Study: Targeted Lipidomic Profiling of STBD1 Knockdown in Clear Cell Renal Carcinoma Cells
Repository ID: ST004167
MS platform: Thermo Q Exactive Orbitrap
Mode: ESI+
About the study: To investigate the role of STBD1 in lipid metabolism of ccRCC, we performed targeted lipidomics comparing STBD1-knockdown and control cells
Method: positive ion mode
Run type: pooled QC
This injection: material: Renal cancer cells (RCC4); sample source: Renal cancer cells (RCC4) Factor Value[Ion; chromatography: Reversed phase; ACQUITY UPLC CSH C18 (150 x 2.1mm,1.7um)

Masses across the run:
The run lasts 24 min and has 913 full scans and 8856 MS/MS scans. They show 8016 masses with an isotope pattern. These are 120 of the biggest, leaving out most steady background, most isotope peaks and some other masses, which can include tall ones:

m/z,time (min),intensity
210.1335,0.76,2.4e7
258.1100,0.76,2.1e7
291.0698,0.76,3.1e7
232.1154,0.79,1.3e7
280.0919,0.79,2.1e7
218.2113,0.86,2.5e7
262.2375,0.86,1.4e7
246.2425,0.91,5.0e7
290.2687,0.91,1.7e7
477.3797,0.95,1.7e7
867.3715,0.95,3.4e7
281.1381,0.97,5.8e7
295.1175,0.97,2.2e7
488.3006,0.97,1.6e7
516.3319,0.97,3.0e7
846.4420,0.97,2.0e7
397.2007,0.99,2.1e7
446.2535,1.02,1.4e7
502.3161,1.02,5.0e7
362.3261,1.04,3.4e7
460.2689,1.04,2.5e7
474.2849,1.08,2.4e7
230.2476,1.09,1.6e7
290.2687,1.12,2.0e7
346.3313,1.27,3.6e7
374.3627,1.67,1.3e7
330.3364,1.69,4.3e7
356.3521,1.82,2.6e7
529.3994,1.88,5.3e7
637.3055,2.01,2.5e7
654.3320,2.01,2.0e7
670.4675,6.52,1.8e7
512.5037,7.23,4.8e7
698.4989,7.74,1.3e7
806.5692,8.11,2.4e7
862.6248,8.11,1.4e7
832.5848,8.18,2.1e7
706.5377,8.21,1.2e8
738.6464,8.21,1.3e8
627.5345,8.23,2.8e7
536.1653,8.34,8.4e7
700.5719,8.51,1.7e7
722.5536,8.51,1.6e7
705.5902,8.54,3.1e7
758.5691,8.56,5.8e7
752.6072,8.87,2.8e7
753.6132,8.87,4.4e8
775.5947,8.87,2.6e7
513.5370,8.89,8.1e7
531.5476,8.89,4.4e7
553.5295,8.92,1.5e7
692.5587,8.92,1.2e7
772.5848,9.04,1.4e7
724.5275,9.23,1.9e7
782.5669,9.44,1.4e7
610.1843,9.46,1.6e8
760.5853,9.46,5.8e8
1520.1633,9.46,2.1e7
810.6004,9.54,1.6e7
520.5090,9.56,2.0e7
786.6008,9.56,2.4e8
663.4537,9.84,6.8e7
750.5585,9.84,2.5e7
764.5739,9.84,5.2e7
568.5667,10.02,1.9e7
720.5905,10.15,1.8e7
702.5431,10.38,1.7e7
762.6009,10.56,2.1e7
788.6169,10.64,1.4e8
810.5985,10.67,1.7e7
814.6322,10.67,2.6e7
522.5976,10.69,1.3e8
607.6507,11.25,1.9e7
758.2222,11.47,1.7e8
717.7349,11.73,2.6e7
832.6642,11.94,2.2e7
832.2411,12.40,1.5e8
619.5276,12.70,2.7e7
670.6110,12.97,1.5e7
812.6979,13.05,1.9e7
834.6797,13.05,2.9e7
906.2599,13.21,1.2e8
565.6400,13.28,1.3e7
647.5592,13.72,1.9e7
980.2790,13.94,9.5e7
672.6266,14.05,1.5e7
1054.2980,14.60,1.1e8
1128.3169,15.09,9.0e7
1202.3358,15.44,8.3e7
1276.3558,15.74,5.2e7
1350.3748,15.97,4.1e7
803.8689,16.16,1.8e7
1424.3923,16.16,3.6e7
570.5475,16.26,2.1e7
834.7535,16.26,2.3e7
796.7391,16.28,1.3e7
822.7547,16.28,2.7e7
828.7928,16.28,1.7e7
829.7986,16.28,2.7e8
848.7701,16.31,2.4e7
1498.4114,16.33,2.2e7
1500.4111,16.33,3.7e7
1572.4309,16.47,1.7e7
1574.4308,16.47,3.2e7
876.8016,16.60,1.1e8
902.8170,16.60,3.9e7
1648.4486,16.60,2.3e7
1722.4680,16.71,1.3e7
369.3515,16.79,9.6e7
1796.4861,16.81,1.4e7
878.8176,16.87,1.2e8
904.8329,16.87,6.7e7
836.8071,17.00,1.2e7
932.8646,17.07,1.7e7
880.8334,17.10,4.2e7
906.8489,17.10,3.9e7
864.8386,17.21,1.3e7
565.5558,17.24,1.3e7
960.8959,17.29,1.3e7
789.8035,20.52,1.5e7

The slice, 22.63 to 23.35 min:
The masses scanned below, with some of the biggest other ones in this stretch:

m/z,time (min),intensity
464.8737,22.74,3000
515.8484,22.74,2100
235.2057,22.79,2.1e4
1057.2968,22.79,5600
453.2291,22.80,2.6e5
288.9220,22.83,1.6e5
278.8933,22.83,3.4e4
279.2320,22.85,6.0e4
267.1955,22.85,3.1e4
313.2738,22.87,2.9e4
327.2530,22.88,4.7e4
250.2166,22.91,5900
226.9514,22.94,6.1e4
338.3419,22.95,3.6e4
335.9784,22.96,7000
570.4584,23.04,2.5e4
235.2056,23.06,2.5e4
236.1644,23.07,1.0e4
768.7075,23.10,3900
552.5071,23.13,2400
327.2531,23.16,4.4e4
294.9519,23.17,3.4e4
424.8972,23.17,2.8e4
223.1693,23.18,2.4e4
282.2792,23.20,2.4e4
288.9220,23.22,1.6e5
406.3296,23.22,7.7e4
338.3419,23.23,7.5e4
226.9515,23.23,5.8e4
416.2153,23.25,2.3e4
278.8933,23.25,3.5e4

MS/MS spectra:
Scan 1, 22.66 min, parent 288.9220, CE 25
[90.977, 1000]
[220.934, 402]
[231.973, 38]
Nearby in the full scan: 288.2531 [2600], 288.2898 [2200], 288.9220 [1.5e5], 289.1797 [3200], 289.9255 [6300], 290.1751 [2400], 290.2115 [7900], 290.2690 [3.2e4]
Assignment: Likely inorganic or metal-containing ion. A better scan would help confirm this.

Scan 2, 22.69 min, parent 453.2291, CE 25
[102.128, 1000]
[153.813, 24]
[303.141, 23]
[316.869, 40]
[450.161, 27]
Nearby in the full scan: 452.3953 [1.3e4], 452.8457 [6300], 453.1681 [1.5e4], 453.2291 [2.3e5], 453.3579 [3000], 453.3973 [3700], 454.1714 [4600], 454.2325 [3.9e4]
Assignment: Fragments with one fitting formula: 102.128 C6H16N+.

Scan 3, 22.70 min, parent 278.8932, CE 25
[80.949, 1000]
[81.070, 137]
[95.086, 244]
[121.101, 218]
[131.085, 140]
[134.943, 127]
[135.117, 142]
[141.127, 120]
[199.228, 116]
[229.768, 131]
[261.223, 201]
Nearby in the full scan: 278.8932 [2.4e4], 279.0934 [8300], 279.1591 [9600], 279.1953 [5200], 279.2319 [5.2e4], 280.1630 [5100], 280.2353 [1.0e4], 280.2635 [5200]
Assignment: Likely inorganic or metal-containing ion. A better scan would help confirm this. The spectrum may be mixed.

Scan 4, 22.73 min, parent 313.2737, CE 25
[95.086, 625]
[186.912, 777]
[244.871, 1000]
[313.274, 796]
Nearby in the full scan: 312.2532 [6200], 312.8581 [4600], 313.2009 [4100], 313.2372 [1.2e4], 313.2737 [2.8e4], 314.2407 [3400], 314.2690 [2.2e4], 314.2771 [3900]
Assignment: Tentative composition C19H37O3+. Much of the strong signal is not assigned to this ion.

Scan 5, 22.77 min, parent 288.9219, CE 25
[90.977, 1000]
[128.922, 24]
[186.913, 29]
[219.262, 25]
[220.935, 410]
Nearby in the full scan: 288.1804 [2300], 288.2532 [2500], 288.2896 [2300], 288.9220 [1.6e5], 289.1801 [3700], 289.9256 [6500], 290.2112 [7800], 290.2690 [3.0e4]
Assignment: Likely inorganic or metal-containing ion.

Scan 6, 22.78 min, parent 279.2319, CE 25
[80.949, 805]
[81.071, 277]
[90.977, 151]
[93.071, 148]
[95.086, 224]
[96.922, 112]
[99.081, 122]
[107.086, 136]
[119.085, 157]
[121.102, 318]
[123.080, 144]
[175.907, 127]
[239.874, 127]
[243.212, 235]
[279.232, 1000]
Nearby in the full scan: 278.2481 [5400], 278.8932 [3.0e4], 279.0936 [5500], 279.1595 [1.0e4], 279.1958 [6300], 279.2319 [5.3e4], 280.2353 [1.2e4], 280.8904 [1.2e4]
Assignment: Peaks explained: 243.212 C18H27+, 121.102 C9H13+, 81.071 C6H9+. Ion formula C18H31O2+; adduct and structure open. The spectrum may be mixed.

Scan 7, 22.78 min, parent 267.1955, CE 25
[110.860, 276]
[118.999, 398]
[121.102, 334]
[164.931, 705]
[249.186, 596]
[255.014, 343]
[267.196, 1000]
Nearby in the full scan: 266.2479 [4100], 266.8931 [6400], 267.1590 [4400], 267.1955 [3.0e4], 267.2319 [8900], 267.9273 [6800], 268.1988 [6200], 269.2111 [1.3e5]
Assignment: Losses from the precursor: H2O to 249.186. Tentative composition C16H27O3+. A better scan would help confirm this.

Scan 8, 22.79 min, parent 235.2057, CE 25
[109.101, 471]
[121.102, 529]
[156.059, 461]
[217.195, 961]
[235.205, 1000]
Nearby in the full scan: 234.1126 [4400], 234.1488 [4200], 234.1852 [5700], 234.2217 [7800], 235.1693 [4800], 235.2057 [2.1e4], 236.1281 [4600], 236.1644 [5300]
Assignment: Fragment formulas: 217.195 C16H25+, 121.102 C9H13+, 109.101 C8H13+. Ion formula C16H27O+; adduct and structure open.
Structure candidates for C16H26O [M+H]+, most likely first: CC1CC(C)(C)C2=CCC3(C)OC3C2C1(C)C, p=12%; CCC(=O)C1CC2C=CCC(C)(C)C2CC1C, p=8%; CC1=C(CCC2CCC=CC2O)CC(C)CC1, p=6%; CC1C(C)C2CC1C1C3CC(C21)C(C)(CO)C3, p=4%; not listed, p=70%

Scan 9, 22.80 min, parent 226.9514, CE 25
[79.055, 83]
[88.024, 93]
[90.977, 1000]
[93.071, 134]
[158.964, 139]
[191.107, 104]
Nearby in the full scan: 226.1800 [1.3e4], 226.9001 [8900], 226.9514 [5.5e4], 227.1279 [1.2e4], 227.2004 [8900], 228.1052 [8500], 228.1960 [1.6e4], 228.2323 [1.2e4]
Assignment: Likely salt cluster ion.

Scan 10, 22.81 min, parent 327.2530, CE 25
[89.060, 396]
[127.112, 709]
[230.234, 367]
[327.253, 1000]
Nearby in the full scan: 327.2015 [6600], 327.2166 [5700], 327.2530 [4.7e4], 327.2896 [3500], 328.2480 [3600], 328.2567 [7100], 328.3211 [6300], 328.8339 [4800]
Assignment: Tentative composition C19H35O4+.

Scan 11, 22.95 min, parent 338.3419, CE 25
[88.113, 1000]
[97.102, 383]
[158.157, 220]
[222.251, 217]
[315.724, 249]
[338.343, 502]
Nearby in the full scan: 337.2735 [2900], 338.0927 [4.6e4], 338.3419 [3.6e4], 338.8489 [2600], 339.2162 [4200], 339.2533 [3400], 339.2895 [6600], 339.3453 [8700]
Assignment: Peaks explained: 97.102 C7H13+, 88.113 C5H14N+. Ion formula C22H44NO+; adduct and structure open.
Structure candidates for C22H43NO [M+H]+, most likely first: N-pentylheptadec-9-enamide, CCCCCCCC=CCCCCCCCC(=O)NCCCCC, p=22%; not listed, p=78%

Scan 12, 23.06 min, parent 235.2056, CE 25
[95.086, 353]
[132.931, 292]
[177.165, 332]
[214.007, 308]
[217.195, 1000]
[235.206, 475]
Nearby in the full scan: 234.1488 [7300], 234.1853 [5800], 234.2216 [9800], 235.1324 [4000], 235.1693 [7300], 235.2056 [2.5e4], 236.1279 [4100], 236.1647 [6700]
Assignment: Ion formula C16H27O+; adduct and structure open.
Structure candidates, most likely first: C=C1C2CC(CC2C2CCCC(O)C2)C1(C)C as [M+H]+, p=12%; CC1CC(O)C2C3(C)CCC(CC12C)C(C)(C)O3 as [M+H-H2O]+, p=4%; CC12CCCC3CC1C1(CCCC1)C(O)C32C as [M+H]+, p=4%; not listed, p=80%

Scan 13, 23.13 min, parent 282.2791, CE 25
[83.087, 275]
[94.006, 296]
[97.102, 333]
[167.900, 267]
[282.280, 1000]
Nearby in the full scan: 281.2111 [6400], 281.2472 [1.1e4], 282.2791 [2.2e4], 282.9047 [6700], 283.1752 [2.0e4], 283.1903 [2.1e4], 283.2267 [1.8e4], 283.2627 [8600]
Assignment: Ion formula C18H36NO+; adduct and structure open.

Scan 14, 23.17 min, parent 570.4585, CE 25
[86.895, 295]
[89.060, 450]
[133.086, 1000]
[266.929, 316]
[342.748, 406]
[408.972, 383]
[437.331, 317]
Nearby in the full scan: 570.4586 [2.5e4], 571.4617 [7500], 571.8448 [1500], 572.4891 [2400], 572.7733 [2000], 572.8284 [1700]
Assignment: Tentative composition C29H64NO9+. A better scan would help confirm this.

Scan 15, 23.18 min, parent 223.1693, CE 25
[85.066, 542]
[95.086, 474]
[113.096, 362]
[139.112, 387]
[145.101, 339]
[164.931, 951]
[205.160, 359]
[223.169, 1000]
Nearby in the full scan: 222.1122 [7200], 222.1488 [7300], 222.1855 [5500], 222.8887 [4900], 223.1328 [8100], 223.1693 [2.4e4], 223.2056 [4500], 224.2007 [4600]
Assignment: Losses from the precursor: H2O to 205.160. Ion formula C14H23O2+; adduct and structure open.
Structure candidates for C14H22O2 [M+H]+, most likely first: 5-methyl-1-(3-methylcyclohex-3-en-1-yl)hexane-1,3-dione, CC1=CCCC(C(=O)CC(=O)CC(C)C)C1, p=17%; 2-(2-cyclohept-4-en-1-ylethenoxy)oxane, C1=CCCC(C=COC2CCCCO2)CC1, p=9%; 3a-methyl-2-(oxan-2-yl)-5,6,7,7a-tetrahydro-4H-1-benzofuran, CC12C=C(C3CCCCO3)OC1CCCC2, p=9%; not listed, p=65%

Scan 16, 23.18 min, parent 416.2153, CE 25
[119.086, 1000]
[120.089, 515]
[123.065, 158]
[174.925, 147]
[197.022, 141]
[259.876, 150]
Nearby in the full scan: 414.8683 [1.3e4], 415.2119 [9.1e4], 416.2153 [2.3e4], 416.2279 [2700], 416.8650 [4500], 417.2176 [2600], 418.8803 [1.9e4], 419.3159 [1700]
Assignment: Tentative composition C24H31O6+. What was isolated is the M+1 isotope of that ion.

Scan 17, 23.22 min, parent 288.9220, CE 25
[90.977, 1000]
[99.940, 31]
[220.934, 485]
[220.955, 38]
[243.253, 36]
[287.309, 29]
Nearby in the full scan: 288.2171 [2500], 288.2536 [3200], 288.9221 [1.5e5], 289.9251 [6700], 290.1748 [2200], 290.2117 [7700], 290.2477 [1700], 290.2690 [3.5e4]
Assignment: Likely inorganic or metal-containing ion.

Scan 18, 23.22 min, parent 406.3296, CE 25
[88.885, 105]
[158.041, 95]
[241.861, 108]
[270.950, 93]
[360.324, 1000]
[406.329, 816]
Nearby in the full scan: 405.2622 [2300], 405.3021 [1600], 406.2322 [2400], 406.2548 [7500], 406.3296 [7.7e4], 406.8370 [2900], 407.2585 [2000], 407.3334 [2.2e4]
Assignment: Tentative composition C23H45NNaO3+.

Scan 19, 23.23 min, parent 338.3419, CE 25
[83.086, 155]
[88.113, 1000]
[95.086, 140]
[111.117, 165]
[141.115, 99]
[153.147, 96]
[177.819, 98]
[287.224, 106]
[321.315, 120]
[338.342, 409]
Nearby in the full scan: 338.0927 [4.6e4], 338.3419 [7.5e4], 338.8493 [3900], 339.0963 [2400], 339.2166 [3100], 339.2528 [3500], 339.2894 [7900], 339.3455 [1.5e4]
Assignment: [M+H]+ of C22H43NO; a weak lead is N-pentylheptadec-9-enamide, CCCCCCCC=CCCCCCCCC(=O)NCCCCC or something close to it.

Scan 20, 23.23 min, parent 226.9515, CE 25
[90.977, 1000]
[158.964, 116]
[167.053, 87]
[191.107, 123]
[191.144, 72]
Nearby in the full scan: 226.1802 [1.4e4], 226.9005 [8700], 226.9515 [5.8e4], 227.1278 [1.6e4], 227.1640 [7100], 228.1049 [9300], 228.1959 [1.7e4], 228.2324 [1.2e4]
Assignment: Likely salt cluster ion.

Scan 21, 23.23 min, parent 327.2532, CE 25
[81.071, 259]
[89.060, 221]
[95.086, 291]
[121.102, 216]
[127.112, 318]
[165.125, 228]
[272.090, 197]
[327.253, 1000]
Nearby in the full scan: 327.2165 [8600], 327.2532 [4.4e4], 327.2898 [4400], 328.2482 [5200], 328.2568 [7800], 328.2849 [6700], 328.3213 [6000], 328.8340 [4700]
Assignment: Ion formula C19H35O4+; adduct and structure open.
Structure candidates for C19H34O4 [M+H]+, most likely first: Avocadyne Acetate, C#CCCCCCCCCCCCC(O)CC(O)COC(C)=O, p=8%; 1,2-dihydroxyheptadec-16-yn-4-yl acetate, C#CCCCCCCCCCCCC(CC(O)CO)OC(C)=O, p=5%; Avocadyne 2-acetate, C#CCCCCCCCCCCCC(O)CC(CO)OC(C)=O, p=5%; not listed, p=82%

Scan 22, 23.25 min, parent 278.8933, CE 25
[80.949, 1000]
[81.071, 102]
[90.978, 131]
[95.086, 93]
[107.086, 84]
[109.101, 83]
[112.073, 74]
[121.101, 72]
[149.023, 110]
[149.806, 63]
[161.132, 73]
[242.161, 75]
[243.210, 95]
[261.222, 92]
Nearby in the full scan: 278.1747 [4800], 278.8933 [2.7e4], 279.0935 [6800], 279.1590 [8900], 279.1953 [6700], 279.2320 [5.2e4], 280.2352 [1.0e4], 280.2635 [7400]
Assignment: Likely inorganic or metal-containing ion. A better scan would help confirm this. The spectrum may be mixed.

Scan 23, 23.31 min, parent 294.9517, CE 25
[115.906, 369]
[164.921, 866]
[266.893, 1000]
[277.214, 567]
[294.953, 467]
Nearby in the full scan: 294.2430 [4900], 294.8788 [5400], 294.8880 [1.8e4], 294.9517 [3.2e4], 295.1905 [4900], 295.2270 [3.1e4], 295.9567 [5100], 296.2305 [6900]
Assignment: Likely inorganic or metal-containing ion. The spectrum may be mixed.

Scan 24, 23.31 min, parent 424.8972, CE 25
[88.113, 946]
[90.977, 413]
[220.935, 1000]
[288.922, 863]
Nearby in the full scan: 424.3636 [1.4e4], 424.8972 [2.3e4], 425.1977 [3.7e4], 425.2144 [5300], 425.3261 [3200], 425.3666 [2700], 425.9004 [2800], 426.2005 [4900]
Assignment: Likely inorganic or metal-containing ion. The spectrum may be mixed.

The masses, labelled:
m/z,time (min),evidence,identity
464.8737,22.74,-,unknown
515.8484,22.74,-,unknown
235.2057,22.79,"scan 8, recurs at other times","C16H27O+ (perhaps background, or a peak's tail)"
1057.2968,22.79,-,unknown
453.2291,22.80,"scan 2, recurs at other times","unknown (perhaps background, or a peak's tail)"
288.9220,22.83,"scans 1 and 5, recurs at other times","probably an inorganic or metal-containing ion (perhaps background, or a peak's tail)"
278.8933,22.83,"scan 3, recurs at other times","probably an inorganic or metal-containing ion (perhaps background, or a peak's tail)"
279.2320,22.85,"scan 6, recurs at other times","C18H31O2+ (the spectrum may be mixed) (perhaps background, or a peak's tail)"
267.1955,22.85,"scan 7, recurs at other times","tentatively C16H27O3+ (perhaps background, or a peak's tail)"
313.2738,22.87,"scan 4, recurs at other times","tentatively C19H37O3+ (the spectrum may be mixed) (perhaps background, or a peak's tail)"
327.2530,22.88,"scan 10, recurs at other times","tentatively C19H35O4+ (perhaps background, or a peak's tail)"
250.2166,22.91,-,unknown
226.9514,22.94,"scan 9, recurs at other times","probably a salt cluster ion (perhaps background, or a peak's tail)"
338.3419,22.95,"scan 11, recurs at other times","C22H44NO+ (perhaps background, or a peak's tail)"
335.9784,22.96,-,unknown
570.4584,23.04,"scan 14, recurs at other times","tentatively C29H64NO9+ (perhaps background, or a peak's tail)"
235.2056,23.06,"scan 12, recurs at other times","C16H27O+ (perhaps background, or a peak's tail)"
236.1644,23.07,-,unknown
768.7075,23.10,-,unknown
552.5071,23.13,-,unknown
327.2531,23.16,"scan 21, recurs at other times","C19H35O4+ (perhaps background, or a peak's tail)"
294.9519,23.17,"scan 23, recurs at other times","probably an inorganic or metal-containing ion (perhaps background, or a peak's tail)"
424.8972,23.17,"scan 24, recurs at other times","probably an inorganic or metal-containing ion (perhaps background, or a peak's tail)"
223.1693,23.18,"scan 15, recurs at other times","C14H23O2+ (perhaps background, or a peak's tail)"
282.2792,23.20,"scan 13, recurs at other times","C18H36NO+ (perhaps background, or a peak's tail)"
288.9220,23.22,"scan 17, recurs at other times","probably an inorganic or metal-containing ion (perhaps background, or a peak's tail)"
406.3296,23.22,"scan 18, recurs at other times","tentatively C23H45NNaO3+ (perhaps background, or a peak's tail)"
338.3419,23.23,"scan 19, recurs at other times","tentatively N-pentylheptadec-9-enamide or an isomer, C22H43NO [M+H]+ (perhaps background, or a peak's tail)"
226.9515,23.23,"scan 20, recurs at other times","probably a salt cluster ion (perhaps background, or a peak's tail)"
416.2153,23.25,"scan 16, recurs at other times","perhaps an isotope peak of C24H31O6+ (perhaps background, or a peak's tail)"
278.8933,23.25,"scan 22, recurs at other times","probably an inorganic or metal-containing ion (perhaps background, or a peak's tail)"